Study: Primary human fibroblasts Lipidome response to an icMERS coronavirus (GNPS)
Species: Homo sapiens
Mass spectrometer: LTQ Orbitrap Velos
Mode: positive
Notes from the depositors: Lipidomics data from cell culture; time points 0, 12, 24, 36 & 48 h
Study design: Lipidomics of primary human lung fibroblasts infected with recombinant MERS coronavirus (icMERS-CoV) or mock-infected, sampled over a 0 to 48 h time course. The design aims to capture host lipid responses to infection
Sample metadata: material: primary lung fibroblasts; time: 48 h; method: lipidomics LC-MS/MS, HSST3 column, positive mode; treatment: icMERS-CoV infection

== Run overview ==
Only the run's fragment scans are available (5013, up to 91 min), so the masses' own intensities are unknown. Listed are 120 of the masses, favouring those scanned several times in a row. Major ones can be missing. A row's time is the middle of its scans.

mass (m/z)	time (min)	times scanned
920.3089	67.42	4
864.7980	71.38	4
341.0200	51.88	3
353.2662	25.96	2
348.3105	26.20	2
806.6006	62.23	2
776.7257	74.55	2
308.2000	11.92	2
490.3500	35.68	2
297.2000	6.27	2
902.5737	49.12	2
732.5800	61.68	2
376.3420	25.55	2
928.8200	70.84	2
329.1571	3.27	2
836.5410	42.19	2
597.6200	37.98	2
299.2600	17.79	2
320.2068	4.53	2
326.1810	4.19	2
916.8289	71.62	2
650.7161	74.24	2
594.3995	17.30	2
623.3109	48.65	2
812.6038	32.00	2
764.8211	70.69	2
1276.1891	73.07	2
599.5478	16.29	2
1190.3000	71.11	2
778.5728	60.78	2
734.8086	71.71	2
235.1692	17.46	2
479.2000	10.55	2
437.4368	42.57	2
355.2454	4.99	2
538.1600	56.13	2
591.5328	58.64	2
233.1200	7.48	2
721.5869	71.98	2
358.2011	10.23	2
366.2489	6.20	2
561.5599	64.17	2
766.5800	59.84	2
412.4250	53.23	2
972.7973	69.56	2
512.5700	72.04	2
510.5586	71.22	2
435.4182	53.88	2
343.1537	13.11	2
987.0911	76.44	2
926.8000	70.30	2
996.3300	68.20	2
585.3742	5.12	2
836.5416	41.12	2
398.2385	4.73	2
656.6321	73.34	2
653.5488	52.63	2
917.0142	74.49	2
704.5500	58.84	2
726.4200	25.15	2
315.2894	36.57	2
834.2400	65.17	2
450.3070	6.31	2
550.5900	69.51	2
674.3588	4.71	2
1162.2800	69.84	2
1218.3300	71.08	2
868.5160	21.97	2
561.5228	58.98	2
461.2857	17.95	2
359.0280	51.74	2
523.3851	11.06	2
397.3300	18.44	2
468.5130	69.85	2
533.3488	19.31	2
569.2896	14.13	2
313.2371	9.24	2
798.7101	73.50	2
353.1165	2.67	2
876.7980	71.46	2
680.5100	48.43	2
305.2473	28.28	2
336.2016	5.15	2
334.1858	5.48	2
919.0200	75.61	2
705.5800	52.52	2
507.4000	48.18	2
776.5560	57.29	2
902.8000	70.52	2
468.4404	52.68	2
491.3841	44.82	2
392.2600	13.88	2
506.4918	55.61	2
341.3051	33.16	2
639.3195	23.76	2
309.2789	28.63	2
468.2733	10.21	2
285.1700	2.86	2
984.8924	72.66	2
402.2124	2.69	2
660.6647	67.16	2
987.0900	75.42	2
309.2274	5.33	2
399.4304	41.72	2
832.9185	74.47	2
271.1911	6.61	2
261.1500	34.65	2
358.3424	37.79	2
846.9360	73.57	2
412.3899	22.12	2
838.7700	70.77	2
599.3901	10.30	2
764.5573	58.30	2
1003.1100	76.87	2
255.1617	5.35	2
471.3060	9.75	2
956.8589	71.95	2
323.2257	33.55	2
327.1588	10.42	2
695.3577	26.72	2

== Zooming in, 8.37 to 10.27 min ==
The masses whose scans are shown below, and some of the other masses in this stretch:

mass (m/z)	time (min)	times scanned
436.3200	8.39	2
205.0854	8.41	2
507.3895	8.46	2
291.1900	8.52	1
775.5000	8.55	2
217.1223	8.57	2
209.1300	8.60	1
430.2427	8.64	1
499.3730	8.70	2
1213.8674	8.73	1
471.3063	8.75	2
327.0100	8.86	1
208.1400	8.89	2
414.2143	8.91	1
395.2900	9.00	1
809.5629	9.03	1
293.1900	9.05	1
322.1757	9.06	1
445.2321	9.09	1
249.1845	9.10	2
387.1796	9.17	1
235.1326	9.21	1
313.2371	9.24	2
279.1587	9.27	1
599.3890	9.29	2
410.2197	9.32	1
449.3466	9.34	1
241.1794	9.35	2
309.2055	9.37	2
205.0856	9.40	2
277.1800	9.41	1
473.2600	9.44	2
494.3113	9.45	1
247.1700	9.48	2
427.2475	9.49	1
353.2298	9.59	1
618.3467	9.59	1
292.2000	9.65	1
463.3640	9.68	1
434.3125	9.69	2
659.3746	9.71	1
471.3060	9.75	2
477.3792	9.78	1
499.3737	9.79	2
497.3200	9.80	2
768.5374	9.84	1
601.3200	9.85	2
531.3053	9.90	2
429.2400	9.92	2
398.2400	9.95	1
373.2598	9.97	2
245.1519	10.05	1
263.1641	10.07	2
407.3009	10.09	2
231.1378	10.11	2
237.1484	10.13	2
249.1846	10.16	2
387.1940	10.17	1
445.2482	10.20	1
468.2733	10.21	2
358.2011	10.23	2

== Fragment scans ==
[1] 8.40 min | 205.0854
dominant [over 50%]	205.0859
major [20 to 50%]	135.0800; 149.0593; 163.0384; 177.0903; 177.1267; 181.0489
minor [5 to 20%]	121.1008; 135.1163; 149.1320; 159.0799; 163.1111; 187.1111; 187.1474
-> Composition C12H13O3+; not identified further.
Assigned peaks: 205.0859 = precursor; 177.0903 = C11H13O2+; 163.0384 = C9H7O3+; 159.0799 = C11H11O+; 149.0593 = C9H9O2+; 135.0800 = C9H11O+; 121.1008 = C9H13+

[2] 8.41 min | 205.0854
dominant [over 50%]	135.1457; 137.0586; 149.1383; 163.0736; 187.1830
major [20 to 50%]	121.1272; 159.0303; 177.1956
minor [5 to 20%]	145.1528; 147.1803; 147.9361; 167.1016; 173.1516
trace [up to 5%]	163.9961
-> Composition C12H13O3+; not identified further. This scan alone may not settle the call. Much of the strong signal is not assigned to this ion.

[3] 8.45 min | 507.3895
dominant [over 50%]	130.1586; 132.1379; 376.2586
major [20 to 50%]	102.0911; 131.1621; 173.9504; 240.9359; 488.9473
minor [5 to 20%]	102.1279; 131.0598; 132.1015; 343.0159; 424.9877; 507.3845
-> Tentative composition C28H51N4O4+. This scan alone may not settle the call.
Assigned peaks: 507.3845 = precursor; 376.2586 = C21H34N3O3+; 132.1379 = C7H18NO+; 132.1015 = C6H14NO2+; 131.0598 = C8H7N2+; 130.1586 = C8H20N+; 102.1279 = C6H16N+; 102.0911 = C5H12NO+

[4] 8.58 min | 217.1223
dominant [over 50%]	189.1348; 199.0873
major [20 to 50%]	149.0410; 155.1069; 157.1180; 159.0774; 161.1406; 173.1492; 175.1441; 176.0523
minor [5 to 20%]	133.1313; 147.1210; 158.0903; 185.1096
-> Composition C14H17O2+; not identified further. This scan alone may not settle the call. Much of the strong signal is not assigned to this ion.

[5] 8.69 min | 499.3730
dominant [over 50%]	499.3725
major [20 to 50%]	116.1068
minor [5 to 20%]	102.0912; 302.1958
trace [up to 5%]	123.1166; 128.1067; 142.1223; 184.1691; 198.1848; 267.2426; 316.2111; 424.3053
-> Ion C27H51N2O6+, likely [M+H]+ of C27H50N2O6; structure open.
Assigned peaks: 499.3725 = precursor; 424.3053 = C24H42NO5+; 316.2111 = C16H30NO5+; 302.1958 = C15H28NO5+; 267.2426 = C16H31N2O+; 198.1848 = C12H24NO+; 184.1691 = C11H22NO+; 142.1223 = C8H16NO+; 123.1166 = C9H15+; 116.1068 = C6H14NO+; 102.0912 = C5H12NO+

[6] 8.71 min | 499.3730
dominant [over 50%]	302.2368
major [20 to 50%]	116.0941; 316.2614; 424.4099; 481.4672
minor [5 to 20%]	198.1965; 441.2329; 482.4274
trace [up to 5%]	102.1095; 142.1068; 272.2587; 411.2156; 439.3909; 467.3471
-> Composition C27H51N2O6+; not identified further. This scan alone may not settle the call.

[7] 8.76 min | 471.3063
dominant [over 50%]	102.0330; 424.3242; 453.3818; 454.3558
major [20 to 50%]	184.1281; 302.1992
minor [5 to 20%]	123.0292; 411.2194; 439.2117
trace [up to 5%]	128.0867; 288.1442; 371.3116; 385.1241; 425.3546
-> Tentative composition C24H43N2O7+. This scan alone may not settle the call. Much of the strong signal is not assigned to this ion.

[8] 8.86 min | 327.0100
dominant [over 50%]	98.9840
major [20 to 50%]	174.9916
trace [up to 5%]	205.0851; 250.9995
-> Tentative composition C9H19Cl3O4P+.
Candidates for C9H18Cl3O4P [M+H]+, with the chance of each: 0.19 Tris(2-chloropropyl) phosphate, CC(Cl)COP(=O)(OCC(C)Cl)OCC(C)Cl; 0.17 Tris(1-chloro-2-propyl)phosphate, CC(CCl)OP(=O)(OC(C)CCl)OC(C)CCl; 0.06 bis(1-chloropropan-2-yl) 2-chloropropyl phosphate, CC(Cl)COP(=O)(OC(C)CCl)OC(C)CCl; 0.04 1-chloropropan-2-yl bis(2-chloropropyl) phosphate, CC(Cl)COP(=O)(OCC(C)Cl)OC(C)CCl; 0.04 Tris(3-chloropropyl) phosphate, O=P(OCCCCl)(OCCCCl)OCCCCl; 0.50 something else

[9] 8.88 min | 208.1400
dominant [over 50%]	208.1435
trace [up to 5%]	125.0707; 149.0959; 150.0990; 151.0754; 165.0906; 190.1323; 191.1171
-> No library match. Tentative formulas, best first: C9H19N3NaO+ 0.12.

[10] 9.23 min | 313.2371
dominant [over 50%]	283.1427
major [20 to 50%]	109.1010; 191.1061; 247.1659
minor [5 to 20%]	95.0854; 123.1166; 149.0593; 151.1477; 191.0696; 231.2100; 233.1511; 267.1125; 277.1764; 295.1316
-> Ion C18H33O4+, likely [M+H]+ of C18H32O4; structure open.

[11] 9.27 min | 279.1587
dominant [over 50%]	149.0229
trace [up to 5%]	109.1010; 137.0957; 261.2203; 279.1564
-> [M+H]+ of C16H22O4; a weak lead is Dibutyl phthalate, CCCCOC(=O)c1ccccc1C(=O)OCCCC or something close to it. Likely class: Benzene and substituted derivatives.
Assigned peaks: 279.1564 = precursor; 149.0229 = C8H5O3+

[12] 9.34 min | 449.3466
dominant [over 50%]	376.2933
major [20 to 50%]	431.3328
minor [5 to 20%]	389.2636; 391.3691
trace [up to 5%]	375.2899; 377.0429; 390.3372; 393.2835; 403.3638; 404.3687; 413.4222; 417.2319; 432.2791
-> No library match. Tentative formulas, best first: C24H49O7+ 0.80; C25H45N4O3+ 0.19. If right, neutral C24H48O7, [M+H]+.

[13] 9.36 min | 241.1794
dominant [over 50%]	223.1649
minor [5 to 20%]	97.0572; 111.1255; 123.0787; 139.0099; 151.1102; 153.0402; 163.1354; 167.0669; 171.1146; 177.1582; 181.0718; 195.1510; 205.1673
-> Composition C14H25O3+; not identified further. This scan alone may not settle the call.

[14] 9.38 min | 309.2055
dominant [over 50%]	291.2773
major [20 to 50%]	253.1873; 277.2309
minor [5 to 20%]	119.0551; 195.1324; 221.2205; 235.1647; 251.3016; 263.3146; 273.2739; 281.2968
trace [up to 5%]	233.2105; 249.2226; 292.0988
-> Composition C18H29O4+; not identified further. This scan alone may not settle the call. Much of the strong signal is not assigned to this ion.

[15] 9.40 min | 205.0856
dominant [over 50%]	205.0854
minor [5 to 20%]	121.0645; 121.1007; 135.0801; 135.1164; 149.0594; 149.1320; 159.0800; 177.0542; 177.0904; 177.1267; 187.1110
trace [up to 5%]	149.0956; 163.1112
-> Tentative composition C12H13O3+.
Candidates for C12H14O4 [M+H-H2O]+, with the chance of each: 0.17 4-(4-ethoxyphenyl)-4-oxobutanoic acid, CCOc1ccc(C(=O)CCC(=O)O)cc1; 0.83 something else
Assigned peaks: 205.0854 = precursor; 177.0904 = C11H13O2+; 177.0542 = C10H9O3+; 159.0800 = C11H11O+; 149.0956 = C10H13O+; 149.0594 = C9H9O2+; 135.0801 = C9H11O+; 121.1007 = C9H13+; 121.0645 = C8H9O+

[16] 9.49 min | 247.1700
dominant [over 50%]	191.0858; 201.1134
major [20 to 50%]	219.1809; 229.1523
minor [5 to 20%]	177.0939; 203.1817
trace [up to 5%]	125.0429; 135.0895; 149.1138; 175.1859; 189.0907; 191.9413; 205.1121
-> Composition C16H23O2+; not identified further. This scan alone may not settle the call. Much of the strong signal is not assigned to this ion.

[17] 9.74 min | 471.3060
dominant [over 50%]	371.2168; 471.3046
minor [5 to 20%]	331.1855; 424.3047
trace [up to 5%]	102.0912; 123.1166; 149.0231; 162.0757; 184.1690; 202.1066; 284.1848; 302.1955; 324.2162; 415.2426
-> Tentative composition C24H43N2O7+.
Assigned peaks: 471.3046 = precursor; 415.2426 = C20H35N2O7+; 371.2168 = C18H31N2O6+; 331.1855 = C15H27N2O6+; 324.2162 = C18H30NO4+; 302.1955 = C15H28NO5+; 284.1848 = C15H26NO4+; 202.1066 = C9H16NO4+; 184.1690 = C11H22NO+; 162.0757 = C6H12NO4+; 123.1166 = C9H15+

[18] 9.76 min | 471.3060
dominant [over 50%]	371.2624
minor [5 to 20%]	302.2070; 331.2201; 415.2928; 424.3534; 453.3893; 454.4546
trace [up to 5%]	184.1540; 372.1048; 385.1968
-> Tentative composition C24H43N2O7+. This scan alone may not settle the call. Much of the strong signal is not assigned to this ion.

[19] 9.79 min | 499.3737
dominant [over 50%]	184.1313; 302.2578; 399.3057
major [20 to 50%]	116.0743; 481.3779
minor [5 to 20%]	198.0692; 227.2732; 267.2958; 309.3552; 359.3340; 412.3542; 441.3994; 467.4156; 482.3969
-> Composition C27H51N2O6+; not identified further. This scan alone may not settle the call.

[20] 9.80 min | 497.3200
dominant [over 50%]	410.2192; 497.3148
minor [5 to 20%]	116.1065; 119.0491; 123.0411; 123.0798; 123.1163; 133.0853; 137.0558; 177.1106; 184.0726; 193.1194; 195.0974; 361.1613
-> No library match. Tentative formulas, best first: C26H45N2O7+ 0.11. Low-mass fragments fit 123.1163 C9H15+.

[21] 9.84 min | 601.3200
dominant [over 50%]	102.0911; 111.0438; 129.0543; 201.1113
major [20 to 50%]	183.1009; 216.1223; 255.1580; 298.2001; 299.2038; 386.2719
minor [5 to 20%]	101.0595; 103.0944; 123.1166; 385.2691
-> [M+H]+ of C30H48O12; probably (AA-BD)3 cyclic, O=C1CCCCC(=O)OCCCCOC(=O)CCCCC(=O)OCCCCOC(=O)CCCCC(=O)OCCCCO1 or a near isomer.
Candidates for C30H48O12 [M+H]+, with the chance of each: 0.17 (AA-BD)3 cyclic, O=C1CCCCC(=O)OCCCCOC(=O)CCCCC(=O)OCCCCOC(=O)CCCCC(=O)OCCCCO1; 0.83 something else
Assigned peaks: 255.1580 = C14H23O4+; 201.1113 = C10H17O4+; 183.1009 = C10H15O3+; 129.0543 = C6H9O3+; 123.1166 = C9H15+; 111.0438 = C6H7O2+; 101.0595 = C5H9O2+

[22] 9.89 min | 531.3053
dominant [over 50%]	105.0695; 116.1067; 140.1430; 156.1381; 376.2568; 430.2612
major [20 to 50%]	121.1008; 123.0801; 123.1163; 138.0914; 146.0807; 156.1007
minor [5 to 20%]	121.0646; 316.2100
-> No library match. Tentative formulas, best first: C29H43N2O7+ 0.09. Low-mass fragments fit 146.0807 C6H12NO3+, 140.1430 C9H18N+, 123.1163 C9H15+, 121.1008 C9H13+, 105.0695 C8H9+.

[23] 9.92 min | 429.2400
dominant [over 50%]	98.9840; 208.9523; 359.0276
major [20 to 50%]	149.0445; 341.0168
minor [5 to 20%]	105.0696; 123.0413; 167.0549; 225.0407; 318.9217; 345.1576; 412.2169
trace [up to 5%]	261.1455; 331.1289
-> Likely siloxane background ion.

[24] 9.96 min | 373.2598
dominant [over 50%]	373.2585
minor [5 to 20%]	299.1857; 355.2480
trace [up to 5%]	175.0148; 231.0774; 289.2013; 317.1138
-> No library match. Tentative formulas, best first: C20H37O6+ 0.67; C21H33N4O2+ 0.20. If right, neutral C20H36O6, [M+H]+. If C20H37O6+: assigned ions: 355.2480 C20H35O5+, 299.1857 C16H27O5+, 289.2013 C15H29O5+. Mass differences fit H2O to 355.2480.

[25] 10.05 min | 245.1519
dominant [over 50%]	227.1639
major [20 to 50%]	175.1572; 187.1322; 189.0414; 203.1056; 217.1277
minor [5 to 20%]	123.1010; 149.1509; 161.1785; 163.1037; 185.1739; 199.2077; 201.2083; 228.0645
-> Tentative composition C16H21O2+. Another ion of the same compound would help confirm this. Much of the strong signal is not assigned to this ion.

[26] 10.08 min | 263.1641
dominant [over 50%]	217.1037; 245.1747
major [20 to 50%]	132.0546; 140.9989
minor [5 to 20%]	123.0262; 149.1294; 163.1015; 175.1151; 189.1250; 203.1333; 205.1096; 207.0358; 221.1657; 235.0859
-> Composition C16H23O3+; not identified further. This scan alone may not settle the call. Much of the strong signal is not assigned to this ion.

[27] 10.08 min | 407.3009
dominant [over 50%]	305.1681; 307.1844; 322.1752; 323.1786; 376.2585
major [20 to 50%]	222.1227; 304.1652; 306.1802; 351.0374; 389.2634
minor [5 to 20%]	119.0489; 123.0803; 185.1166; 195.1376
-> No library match. No formula scored well. Mass differences fit CH5N to 376.2585.

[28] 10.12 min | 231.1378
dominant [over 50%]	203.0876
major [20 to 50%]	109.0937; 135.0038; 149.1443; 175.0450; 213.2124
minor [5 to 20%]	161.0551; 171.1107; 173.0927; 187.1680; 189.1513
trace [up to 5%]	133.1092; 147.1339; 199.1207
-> Composition C15H19O2+; not identified further. This scan alone may not settle the call. Much of the strong signal is not assigned to this ion.

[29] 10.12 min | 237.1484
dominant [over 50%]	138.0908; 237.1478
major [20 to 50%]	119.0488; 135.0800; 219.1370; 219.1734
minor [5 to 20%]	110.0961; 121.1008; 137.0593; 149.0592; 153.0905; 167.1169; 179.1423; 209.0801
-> Composition C14H21O3+; not identified further.
Assigned peaks: 237.1478 = precursor; 219.1370 = C14H19O2+; 179.1423 = C12H19O+; 153.0905 = C9H13O2+; 149.0592 = C9H9O2+; 137.0593 = C8H9O2+; 135.0800 = C9H11O+; 121.1008 = C9H13+; 119.0488 = C8H7O+

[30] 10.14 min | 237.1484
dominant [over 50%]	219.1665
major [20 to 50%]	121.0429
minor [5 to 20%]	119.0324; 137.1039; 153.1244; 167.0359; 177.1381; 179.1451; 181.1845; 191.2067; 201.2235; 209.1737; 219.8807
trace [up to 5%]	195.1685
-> Tentative composition C14H21O3+. This scan alone may not settle the call. Much of the strong signal is not assigned to this ion.

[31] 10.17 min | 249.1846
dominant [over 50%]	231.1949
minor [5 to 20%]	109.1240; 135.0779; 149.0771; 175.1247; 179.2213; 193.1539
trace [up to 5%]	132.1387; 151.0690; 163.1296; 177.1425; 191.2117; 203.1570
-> Composition C16H25O2+; not identified further. This scan alone may not settle the call. Much of the strong signal is not assigned to this ion.

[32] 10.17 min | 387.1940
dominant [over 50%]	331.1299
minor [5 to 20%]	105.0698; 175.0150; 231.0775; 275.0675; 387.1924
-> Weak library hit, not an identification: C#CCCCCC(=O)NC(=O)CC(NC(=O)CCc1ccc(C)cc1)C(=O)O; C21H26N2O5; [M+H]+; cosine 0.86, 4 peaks. No formula scored well. Mass differences fit C4H8 to 331.1299. Low-mass fragments fit 105.0698 C8H9+.

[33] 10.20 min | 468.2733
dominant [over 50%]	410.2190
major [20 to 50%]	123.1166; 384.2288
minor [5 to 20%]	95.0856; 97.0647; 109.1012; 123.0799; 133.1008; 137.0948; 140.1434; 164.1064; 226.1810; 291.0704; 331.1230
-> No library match. No formula scored well. Low-mass fragments fit 140.1434 C9H18N+, 133.1008 C10H13+, 123.1166 C9H15+, 109.1012 C8H13+, 95.0856 C7H11+.

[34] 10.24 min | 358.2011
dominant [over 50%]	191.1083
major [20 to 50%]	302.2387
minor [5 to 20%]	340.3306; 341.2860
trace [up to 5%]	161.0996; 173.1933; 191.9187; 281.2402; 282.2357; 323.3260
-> Composition C21H28NO4+; not identified further. This scan alone may not settle the call.

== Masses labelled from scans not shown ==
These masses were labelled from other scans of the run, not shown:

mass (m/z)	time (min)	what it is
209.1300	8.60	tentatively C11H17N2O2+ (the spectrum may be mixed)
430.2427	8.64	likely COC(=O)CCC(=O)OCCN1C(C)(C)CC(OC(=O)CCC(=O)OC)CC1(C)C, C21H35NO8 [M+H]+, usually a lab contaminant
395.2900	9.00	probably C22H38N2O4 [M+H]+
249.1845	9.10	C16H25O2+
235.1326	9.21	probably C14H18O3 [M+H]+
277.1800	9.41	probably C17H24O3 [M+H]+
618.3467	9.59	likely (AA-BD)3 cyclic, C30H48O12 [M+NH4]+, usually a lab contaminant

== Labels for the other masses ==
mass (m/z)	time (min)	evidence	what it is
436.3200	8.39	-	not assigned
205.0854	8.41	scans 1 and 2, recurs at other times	C12H13O3+ (perhaps background, or a peak's tail)
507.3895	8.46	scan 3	tentatively C28H51N4O4+
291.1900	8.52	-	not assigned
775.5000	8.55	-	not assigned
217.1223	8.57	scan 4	probably C14H17O2+ (the spectrum may be mixed)
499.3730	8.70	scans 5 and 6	probably C27H50N2O6 [M+H]+
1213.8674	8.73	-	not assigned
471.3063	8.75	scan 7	tentatively C24H43N2O7+ (the spectrum may be mixed)
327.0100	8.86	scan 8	tentatively C9H19Cl3O4P+
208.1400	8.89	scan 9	not assigned
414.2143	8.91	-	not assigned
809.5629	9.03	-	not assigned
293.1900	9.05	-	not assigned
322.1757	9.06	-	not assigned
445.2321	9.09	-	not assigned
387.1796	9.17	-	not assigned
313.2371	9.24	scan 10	probably C18H32O4 [M+H]+
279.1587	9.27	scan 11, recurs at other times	tentatively Dibutyl phthalate or an isomer, C16H22O4 [M+H]+, usually a lab contaminant (perhaps background, or a peak's tail)
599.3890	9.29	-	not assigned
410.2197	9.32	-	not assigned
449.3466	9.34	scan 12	not assigned
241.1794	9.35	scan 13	probably C14H25O3+
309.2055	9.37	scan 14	probably C18H29O4+ (the spectrum may be mixed)
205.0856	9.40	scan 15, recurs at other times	tentatively C12H13O3+ (perhaps background, or a peak's tail)
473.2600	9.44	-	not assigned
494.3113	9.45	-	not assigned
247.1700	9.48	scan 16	probably C16H23O2+ (the spectrum may be mixed)
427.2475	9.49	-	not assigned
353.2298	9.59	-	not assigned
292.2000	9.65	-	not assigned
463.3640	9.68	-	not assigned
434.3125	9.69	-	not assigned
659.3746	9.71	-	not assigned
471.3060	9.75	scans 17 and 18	tentatively C24H43N2O7+
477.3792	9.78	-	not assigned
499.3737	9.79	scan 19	probably C27H51N2O6+
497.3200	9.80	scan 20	not assigned
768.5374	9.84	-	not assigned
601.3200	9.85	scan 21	likely (AA-BD)3 cyclic or an isomer, C30H48O12 [M+H]+, usually a lab contaminant
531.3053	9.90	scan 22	not assigned
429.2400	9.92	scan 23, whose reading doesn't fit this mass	not assigned
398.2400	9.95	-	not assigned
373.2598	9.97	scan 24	not assigned
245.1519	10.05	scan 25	tentatively C16H21O2+ (the spectrum may be mixed)
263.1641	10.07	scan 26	probably C16H23O3+ (the spectrum may be mixed)
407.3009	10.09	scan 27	not assigned
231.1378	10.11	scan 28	probably C15H19O2+ (the spectrum may be mixed)
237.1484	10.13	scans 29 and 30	C14H21O3+
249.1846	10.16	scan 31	probably C16H25O2+ (the spectrum may be mixed)
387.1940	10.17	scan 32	not assigned
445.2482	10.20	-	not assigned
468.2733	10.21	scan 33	not assigned
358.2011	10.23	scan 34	probably C21H28NO4+